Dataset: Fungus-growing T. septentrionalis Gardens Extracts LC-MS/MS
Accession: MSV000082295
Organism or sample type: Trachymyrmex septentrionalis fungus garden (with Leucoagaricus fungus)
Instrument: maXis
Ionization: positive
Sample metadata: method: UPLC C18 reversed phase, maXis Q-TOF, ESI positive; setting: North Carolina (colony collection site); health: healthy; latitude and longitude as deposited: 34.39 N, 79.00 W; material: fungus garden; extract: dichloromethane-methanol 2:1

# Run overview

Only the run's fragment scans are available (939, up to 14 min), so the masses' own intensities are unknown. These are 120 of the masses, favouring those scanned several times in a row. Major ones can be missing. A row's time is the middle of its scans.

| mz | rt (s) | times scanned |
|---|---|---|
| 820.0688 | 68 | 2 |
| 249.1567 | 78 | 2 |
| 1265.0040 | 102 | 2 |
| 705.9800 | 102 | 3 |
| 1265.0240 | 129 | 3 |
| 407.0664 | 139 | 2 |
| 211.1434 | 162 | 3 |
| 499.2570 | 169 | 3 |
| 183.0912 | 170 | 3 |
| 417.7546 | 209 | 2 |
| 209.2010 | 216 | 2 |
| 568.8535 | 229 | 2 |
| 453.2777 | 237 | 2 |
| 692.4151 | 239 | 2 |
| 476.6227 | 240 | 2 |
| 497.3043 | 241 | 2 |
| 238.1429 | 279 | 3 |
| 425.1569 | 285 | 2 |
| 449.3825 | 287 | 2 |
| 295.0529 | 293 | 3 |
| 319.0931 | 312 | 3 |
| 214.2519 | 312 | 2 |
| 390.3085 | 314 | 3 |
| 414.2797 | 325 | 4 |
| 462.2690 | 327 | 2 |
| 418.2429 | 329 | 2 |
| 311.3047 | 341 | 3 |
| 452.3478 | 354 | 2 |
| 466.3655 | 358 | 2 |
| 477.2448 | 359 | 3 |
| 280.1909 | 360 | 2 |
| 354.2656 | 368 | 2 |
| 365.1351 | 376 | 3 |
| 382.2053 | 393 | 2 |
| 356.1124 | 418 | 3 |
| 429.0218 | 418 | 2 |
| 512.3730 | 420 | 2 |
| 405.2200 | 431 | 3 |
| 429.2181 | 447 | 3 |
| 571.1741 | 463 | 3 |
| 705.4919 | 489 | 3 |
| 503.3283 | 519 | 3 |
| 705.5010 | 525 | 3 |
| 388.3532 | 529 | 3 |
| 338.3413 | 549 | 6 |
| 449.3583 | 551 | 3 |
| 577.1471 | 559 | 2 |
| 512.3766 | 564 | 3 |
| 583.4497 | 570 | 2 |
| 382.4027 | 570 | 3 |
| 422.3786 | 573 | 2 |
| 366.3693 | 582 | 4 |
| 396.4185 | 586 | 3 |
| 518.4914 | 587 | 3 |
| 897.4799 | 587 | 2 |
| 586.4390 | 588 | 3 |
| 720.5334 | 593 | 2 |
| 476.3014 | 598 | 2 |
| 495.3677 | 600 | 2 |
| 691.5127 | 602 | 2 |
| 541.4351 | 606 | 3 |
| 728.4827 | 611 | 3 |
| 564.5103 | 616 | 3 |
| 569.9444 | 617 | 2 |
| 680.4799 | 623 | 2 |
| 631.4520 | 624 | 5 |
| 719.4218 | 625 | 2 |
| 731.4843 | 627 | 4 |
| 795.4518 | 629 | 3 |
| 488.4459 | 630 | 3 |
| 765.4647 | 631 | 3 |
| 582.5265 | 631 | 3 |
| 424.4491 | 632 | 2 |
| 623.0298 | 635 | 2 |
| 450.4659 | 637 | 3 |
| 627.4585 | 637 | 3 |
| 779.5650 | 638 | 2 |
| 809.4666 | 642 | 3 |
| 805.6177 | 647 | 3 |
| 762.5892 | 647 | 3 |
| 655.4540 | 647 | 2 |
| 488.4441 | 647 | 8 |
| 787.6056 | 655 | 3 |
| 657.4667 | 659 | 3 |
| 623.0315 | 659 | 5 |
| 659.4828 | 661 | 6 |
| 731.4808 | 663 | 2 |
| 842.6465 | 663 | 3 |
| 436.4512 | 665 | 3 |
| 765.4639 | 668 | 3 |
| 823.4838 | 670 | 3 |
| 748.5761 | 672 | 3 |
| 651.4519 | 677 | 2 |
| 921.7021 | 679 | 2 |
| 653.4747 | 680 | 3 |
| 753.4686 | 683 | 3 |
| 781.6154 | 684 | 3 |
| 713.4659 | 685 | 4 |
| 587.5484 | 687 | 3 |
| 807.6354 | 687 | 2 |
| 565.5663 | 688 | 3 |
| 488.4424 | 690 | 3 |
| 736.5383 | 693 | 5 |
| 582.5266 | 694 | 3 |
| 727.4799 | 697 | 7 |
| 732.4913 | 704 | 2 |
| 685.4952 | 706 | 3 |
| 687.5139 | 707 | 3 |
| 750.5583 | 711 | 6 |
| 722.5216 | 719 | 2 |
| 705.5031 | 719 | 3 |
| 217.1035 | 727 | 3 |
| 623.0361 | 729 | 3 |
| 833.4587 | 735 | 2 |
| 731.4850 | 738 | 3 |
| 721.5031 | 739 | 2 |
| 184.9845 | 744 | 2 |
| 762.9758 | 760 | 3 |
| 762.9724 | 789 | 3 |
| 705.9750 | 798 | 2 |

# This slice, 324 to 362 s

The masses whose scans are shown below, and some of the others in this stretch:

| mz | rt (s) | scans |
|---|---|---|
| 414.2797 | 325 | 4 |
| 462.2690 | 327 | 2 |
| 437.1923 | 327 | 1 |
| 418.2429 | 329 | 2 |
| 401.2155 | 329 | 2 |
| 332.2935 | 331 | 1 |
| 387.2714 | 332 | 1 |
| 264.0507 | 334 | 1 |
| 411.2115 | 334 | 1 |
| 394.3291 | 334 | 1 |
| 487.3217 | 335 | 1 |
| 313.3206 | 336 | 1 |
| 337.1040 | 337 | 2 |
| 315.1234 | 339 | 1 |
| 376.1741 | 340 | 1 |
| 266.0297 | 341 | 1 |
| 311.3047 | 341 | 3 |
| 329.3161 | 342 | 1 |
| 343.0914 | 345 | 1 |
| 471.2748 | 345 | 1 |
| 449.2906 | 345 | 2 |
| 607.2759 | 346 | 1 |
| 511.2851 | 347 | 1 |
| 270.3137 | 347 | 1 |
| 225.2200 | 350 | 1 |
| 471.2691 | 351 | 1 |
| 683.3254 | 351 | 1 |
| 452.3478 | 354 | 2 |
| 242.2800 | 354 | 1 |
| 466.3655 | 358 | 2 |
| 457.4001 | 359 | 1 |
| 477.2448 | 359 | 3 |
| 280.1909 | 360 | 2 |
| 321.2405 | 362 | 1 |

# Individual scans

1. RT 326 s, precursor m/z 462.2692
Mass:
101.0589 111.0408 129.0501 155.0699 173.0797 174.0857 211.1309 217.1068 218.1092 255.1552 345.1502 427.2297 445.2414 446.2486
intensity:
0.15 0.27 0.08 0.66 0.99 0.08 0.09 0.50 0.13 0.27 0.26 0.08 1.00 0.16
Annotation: Best ion formula, uncertain: C22H40NO9+.
Assigned peaks:
- 446.2486: C22H38O9+•
- 445.2414: C22H37O9+ (NH3 lost)
- 427.2297: C22H35O8+ (H2O + NH3 lost)
- 217.1068: C10H17O5+
- 173.0797: C8H13O4+
- 155.0699: C8H11O3+
- 101.0589: C5H9O2+

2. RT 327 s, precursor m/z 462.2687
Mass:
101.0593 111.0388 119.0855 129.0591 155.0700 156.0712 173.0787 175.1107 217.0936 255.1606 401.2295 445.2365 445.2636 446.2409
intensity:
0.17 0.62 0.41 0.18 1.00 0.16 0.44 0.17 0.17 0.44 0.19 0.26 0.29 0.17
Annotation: Small ions: 119.0855 C9H11+. No formula scored well. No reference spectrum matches.

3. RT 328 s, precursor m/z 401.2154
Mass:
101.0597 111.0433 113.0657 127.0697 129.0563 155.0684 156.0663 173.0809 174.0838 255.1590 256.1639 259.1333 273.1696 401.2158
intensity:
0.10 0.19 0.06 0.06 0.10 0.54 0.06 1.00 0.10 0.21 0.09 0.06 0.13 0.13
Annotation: Best ion formula, uncertain: C20H33O8+.
Assigned peaks:
- 401.2158: C20H33O8+ precursor
- 273.1696: C14H25O5+
- 255.1590: C14H23O4+
- 173.0809: C8H13O4+
- 111.0433: C6H7O2+
- 101.0597: C5H9O2+

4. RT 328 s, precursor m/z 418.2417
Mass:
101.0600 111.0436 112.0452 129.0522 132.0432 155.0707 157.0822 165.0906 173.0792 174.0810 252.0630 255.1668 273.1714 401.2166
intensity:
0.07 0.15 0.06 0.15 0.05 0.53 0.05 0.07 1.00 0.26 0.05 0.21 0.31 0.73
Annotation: Losses from the precursor: NH3 to 401.2166. No formula scored well. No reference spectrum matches.

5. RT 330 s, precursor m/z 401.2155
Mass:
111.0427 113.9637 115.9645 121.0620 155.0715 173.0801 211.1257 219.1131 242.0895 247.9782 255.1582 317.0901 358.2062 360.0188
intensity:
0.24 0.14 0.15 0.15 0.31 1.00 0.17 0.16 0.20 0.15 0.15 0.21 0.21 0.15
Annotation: Best ion formula, uncertain: C20H33O8+. Some main peaks are unassigned, so the spectrum may be mixed.

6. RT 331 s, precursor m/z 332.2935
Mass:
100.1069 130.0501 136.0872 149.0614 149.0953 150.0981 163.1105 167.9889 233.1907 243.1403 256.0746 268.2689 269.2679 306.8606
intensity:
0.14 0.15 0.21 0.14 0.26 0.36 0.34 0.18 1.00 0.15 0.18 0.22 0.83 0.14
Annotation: Best ion formula, uncertain: C22H38NO+. Some main peaks are unassigned, so the spectrum may be mixed.

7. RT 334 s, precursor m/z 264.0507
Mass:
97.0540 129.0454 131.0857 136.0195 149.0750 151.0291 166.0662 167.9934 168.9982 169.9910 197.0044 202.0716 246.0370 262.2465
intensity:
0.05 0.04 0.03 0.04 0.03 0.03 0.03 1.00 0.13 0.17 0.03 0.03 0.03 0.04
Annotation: C13H14NOS2+; most likely C13H13NOS2 as [M+H]+. No structure assigned. A better scan would help confirm this.
Possible structures for C13H13NOS2 [M+H]+ (probability):
- 2-(1,3-benzothiazol-2-ylsulfanyl)cyclohexan-1-one, O=C1CCCCC1Sc1nc2ccccc2s1 (0.29)
- something else (0.71)
Assigned peaks:
- 167.9934: C7H6NS2+ (C6H8O lost)

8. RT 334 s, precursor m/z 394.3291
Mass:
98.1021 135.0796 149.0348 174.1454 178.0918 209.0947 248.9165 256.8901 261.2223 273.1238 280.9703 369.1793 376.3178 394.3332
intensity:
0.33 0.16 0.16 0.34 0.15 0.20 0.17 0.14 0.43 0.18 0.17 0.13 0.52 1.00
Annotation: Ion formula C24H44NO3+; adduct and structure open. A better scan would help confirm this. Some main peaks are unassigned, so the spectrum may be mixed.

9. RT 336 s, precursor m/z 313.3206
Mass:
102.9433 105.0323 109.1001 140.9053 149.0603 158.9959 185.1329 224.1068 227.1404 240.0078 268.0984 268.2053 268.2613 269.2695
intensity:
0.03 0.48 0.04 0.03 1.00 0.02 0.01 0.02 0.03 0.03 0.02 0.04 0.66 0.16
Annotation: Best ion formula, uncertain: C19H41N2O+.

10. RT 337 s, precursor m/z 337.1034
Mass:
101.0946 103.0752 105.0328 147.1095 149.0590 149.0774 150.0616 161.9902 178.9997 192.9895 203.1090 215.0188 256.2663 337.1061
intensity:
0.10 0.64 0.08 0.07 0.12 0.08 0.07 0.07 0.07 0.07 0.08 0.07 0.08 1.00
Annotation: Best ion formula, uncertain: C18H18NaO5+. A better scan would help confirm this.
Assigned peaks:
- 337.1061: C18H18NaO5+ precursor
- 149.0590: C9H9O2+
- 105.0328: C7H5O+
- 103.0752: C5H11O2+

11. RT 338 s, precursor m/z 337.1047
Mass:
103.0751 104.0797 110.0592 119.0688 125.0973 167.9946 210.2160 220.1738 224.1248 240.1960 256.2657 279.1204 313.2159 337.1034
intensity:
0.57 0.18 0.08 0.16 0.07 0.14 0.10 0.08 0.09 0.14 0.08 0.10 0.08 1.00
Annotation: Best ion formula, uncertain: C18H18NaO5+. A better scan would help confirm this.

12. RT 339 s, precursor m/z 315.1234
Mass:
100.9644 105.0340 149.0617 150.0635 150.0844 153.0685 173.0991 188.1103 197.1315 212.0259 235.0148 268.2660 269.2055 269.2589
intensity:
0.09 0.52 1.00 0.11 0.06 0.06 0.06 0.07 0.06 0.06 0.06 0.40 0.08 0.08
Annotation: Best ion formula, uncertain: C18H19O5+. Some main peaks are unassigned, so the spectrum may be mixed.

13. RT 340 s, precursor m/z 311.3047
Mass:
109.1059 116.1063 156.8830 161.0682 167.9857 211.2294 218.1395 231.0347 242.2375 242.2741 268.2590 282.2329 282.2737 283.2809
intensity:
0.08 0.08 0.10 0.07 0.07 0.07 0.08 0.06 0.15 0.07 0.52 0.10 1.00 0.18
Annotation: Best ion formula, uncertain: C19H39N2O+. A better scan would help confirm this. Some main peaks are unassigned, so the spectrum may be mixed.

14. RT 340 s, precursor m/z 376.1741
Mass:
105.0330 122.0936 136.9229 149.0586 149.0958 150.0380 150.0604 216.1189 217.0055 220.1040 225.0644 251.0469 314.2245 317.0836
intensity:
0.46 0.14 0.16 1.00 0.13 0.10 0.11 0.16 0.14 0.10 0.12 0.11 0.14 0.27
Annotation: [M+NH4]+ of C20H22O6; a weak lead is Triethylene glycol dibenzoate, O=C(OCCOCCOCCOC(=O)c1ccccc1)c1ccccc1 or something close to it.
Possible structures for C20H22O6 [M+NH4]+ (probability):
- Triethylene glycol dibenzoate, O=C(OCCOCCOCCOC(=O)c1ccccc1)c1ccccc1 (0.43)
- something else (0.57)
Assigned peaks:
- 225.0644: C10H11NO5+•
- 149.0958: C10H13O+
- 149.0586: C9H9O2+
- 105.0330: C7H5O+

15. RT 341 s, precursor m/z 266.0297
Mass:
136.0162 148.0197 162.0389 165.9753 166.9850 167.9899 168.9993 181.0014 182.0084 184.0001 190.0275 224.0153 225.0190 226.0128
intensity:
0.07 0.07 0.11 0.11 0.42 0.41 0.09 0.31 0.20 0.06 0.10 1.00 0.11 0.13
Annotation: Best ion formula, uncertain: C12H12NO2S2+. A better scan would help confirm this.
Assigned peaks:
- 226.0128: C10H10O2S2+•
- 182.0084: C8H8NS2+ (C4H4O2 lost)
- 181.0014: C8H7NS2+•
- 166.9850: C7H5NS2+•

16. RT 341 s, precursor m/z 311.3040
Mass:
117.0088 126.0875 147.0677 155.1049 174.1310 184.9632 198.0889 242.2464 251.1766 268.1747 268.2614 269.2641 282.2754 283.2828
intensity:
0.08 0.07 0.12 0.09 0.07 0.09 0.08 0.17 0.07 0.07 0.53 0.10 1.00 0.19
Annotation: Best ion formula, uncertain: C19H39N2O+. A better scan would help confirm this. Some main peaks are unassigned, so the spectrum may be mixed.

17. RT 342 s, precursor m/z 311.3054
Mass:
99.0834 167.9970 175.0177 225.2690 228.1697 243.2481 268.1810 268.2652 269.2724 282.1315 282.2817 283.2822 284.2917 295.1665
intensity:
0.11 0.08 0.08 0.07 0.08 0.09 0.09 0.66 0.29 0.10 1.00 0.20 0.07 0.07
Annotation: C19H39N2O+; most likely C19H38N2O as [M+H]+. No structure assigned.

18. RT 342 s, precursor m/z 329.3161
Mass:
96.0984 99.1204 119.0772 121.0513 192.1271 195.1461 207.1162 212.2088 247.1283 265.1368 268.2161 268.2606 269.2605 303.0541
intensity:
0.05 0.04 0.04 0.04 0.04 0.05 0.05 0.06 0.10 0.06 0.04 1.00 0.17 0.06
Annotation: Best ion formula, uncertain: C19H41N2O2+. This ion alone may not settle the call. Some main peaks are unassigned, so the spectrum may be mixed.

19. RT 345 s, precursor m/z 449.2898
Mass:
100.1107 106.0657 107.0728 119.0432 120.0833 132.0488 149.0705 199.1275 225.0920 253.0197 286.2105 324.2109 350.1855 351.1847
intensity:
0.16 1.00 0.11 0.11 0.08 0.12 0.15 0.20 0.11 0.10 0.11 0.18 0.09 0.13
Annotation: [M+H]+ of C27H36N4O2, probably O=C(Nc1ccc(Cc2ccc(NC(=O)NC3CCCCC3)cc2)cc1)NC1CCCCC1. Likely class: Benzene and substituted derivatives.
Possible structures for C27H36N4O2 [M+H]+ (probability):
- O=C(Nc1ccc(Cc2ccc(NC(=O)NC3CCCCC3)cc2)cc1)NC1CCCCC1 (0.72)
- something else (0.28)
Assigned peaks:
- 351.1847: C20H23N4O2+ (C7H14 lost)
- 350.1855: C21H24N3O2+ (*C(=O)Nc1ccc(Cc2ccc(NC(=O)NC3CCCCC3)cc2)cc1)
- 324.2109: C22H28O2+•
- 225.0920: C15H13O2+
- 149.0705: C8H9N2O+
- 107.0728: C7H9N+•
- 106.0657: C7H8N+

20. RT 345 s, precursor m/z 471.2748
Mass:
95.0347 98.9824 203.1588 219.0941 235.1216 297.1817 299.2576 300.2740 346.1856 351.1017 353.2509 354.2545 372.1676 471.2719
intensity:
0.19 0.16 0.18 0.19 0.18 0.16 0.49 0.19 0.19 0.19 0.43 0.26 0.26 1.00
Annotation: Appears at about the same time as scan 19, and the two masses fit one molecule, C27H36N4O2, as [M+H]+ there and [M+Na]+ here. The ion is then C27H36N4NaO2+.

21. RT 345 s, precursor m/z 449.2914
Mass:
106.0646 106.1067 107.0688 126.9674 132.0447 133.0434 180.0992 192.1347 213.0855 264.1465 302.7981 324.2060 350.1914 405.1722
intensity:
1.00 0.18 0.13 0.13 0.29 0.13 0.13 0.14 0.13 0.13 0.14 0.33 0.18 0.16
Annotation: [M+H]+ of C27H36N4O2, probably O=C(Nc1ccc(Cc2ccc(NC(=O)NC3CCCCC3)cc2)cc1)NC1CCCCC1.

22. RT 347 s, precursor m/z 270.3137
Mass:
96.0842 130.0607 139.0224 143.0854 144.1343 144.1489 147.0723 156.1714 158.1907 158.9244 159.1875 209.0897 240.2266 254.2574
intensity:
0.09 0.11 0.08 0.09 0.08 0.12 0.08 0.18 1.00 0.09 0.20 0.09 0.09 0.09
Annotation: No formula scored well. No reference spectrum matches.

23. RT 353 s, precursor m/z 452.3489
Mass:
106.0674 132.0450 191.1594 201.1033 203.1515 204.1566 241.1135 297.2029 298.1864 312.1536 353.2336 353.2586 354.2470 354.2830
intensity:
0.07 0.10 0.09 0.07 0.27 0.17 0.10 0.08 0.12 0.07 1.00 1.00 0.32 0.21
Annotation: Best ion formula, uncertain: C30H46NO2+. A better scan would help confirm this. Some main peaks are unassigned, so the spectrum may be mixed.

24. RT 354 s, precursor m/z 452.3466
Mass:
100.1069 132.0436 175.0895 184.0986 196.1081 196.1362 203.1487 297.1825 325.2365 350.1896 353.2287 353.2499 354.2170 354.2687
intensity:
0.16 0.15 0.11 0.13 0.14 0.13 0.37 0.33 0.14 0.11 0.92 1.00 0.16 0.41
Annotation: Formula candidates: C25H46N3O4+ 0.08. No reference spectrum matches.

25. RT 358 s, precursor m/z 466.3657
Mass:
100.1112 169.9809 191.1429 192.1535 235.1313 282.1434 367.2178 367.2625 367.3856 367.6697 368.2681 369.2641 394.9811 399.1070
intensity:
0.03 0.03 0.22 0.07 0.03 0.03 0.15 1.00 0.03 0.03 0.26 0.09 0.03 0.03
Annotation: Formula candidates: C24H53NO5P+ 0.10. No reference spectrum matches.

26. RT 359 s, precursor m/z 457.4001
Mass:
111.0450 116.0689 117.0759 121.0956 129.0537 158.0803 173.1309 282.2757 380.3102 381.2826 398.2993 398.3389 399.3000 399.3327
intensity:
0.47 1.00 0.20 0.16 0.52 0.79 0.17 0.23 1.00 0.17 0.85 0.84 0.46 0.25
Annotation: Small ions: 111.0450 C6H7O2+. No formula scored well. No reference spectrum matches.

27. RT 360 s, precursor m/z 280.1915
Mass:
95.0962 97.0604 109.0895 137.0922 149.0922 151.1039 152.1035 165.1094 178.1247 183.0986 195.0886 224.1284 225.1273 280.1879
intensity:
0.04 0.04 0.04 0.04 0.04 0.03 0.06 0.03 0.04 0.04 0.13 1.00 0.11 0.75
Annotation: Losses from the precursor: C4H8 to 224.1284. Formula candidates: C16H26NO3+ 0.31. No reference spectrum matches.

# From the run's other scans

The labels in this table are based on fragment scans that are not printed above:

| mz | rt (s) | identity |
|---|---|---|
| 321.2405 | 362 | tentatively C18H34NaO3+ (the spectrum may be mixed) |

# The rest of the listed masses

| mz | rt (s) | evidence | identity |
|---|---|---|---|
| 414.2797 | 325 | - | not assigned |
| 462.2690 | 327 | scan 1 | tentatively C22H40NO9+ |
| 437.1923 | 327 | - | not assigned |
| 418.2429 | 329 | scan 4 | not assigned |
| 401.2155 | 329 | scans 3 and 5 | tentatively C20H33O8+ |
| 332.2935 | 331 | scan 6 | tentatively C22H38NO+ (the spectrum may be mixed) |
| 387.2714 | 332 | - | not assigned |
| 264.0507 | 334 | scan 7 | probably C13H13NOS2 [M+H]+ |
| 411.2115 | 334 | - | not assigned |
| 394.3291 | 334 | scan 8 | probably C24H44NO3+ (the spectrum may be mixed) |
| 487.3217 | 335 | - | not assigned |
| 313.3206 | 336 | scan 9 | tentatively C19H41N2O+ |
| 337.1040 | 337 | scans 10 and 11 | tentatively C18H18NaO5+ |
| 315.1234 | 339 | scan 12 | tentatively C18H19O5+ (the spectrum may be mixed) |
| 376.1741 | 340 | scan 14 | tentatively Triethylene glycol dibenzoate or an isomer, C20H22O6 [M+NH4]+, usually a lab contaminant |
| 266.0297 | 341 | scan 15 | tentatively C12H12NO2S2+ |
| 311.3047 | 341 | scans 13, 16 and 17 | probably C19H38N2O [M+H]+ |
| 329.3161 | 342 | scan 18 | tentatively C19H41N2O2+ (the spectrum may be mixed) |
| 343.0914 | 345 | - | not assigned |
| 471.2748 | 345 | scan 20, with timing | probably [M+Na]+ of the molecule that gives 449.2906 (C27H36N4O2), usually a lab contaminant |
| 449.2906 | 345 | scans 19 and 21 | likely O=C(Nc1ccc(Cc2ccc(NC(=O)NC3CCCCC3)cc2)cc1)NC1CCCCC1, C27H36N4O2 [M+H]+, usually a lab contaminant |
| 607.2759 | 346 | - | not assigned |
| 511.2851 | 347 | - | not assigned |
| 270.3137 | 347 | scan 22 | not assigned |
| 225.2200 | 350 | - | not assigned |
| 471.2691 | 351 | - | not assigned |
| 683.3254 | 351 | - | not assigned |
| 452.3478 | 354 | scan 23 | tentatively C30H46NO2+ (the spectrum may be mixed) |
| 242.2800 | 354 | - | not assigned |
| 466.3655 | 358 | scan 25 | not assigned |
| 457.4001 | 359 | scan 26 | not assigned |
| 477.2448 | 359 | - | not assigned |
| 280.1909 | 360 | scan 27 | not assigned |

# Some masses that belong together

- At 345 s, 2 masses probably come from one molecule, likely O=C(Nc1ccc(Cc2ccc(NC(=O)NC3CCCCC3)cc2)cc1)NC1CCCCC1 (C27H36N4O2), usually a lab contaminant: 449.2906 [M+H]+ and 471.2748 [M+Na]+.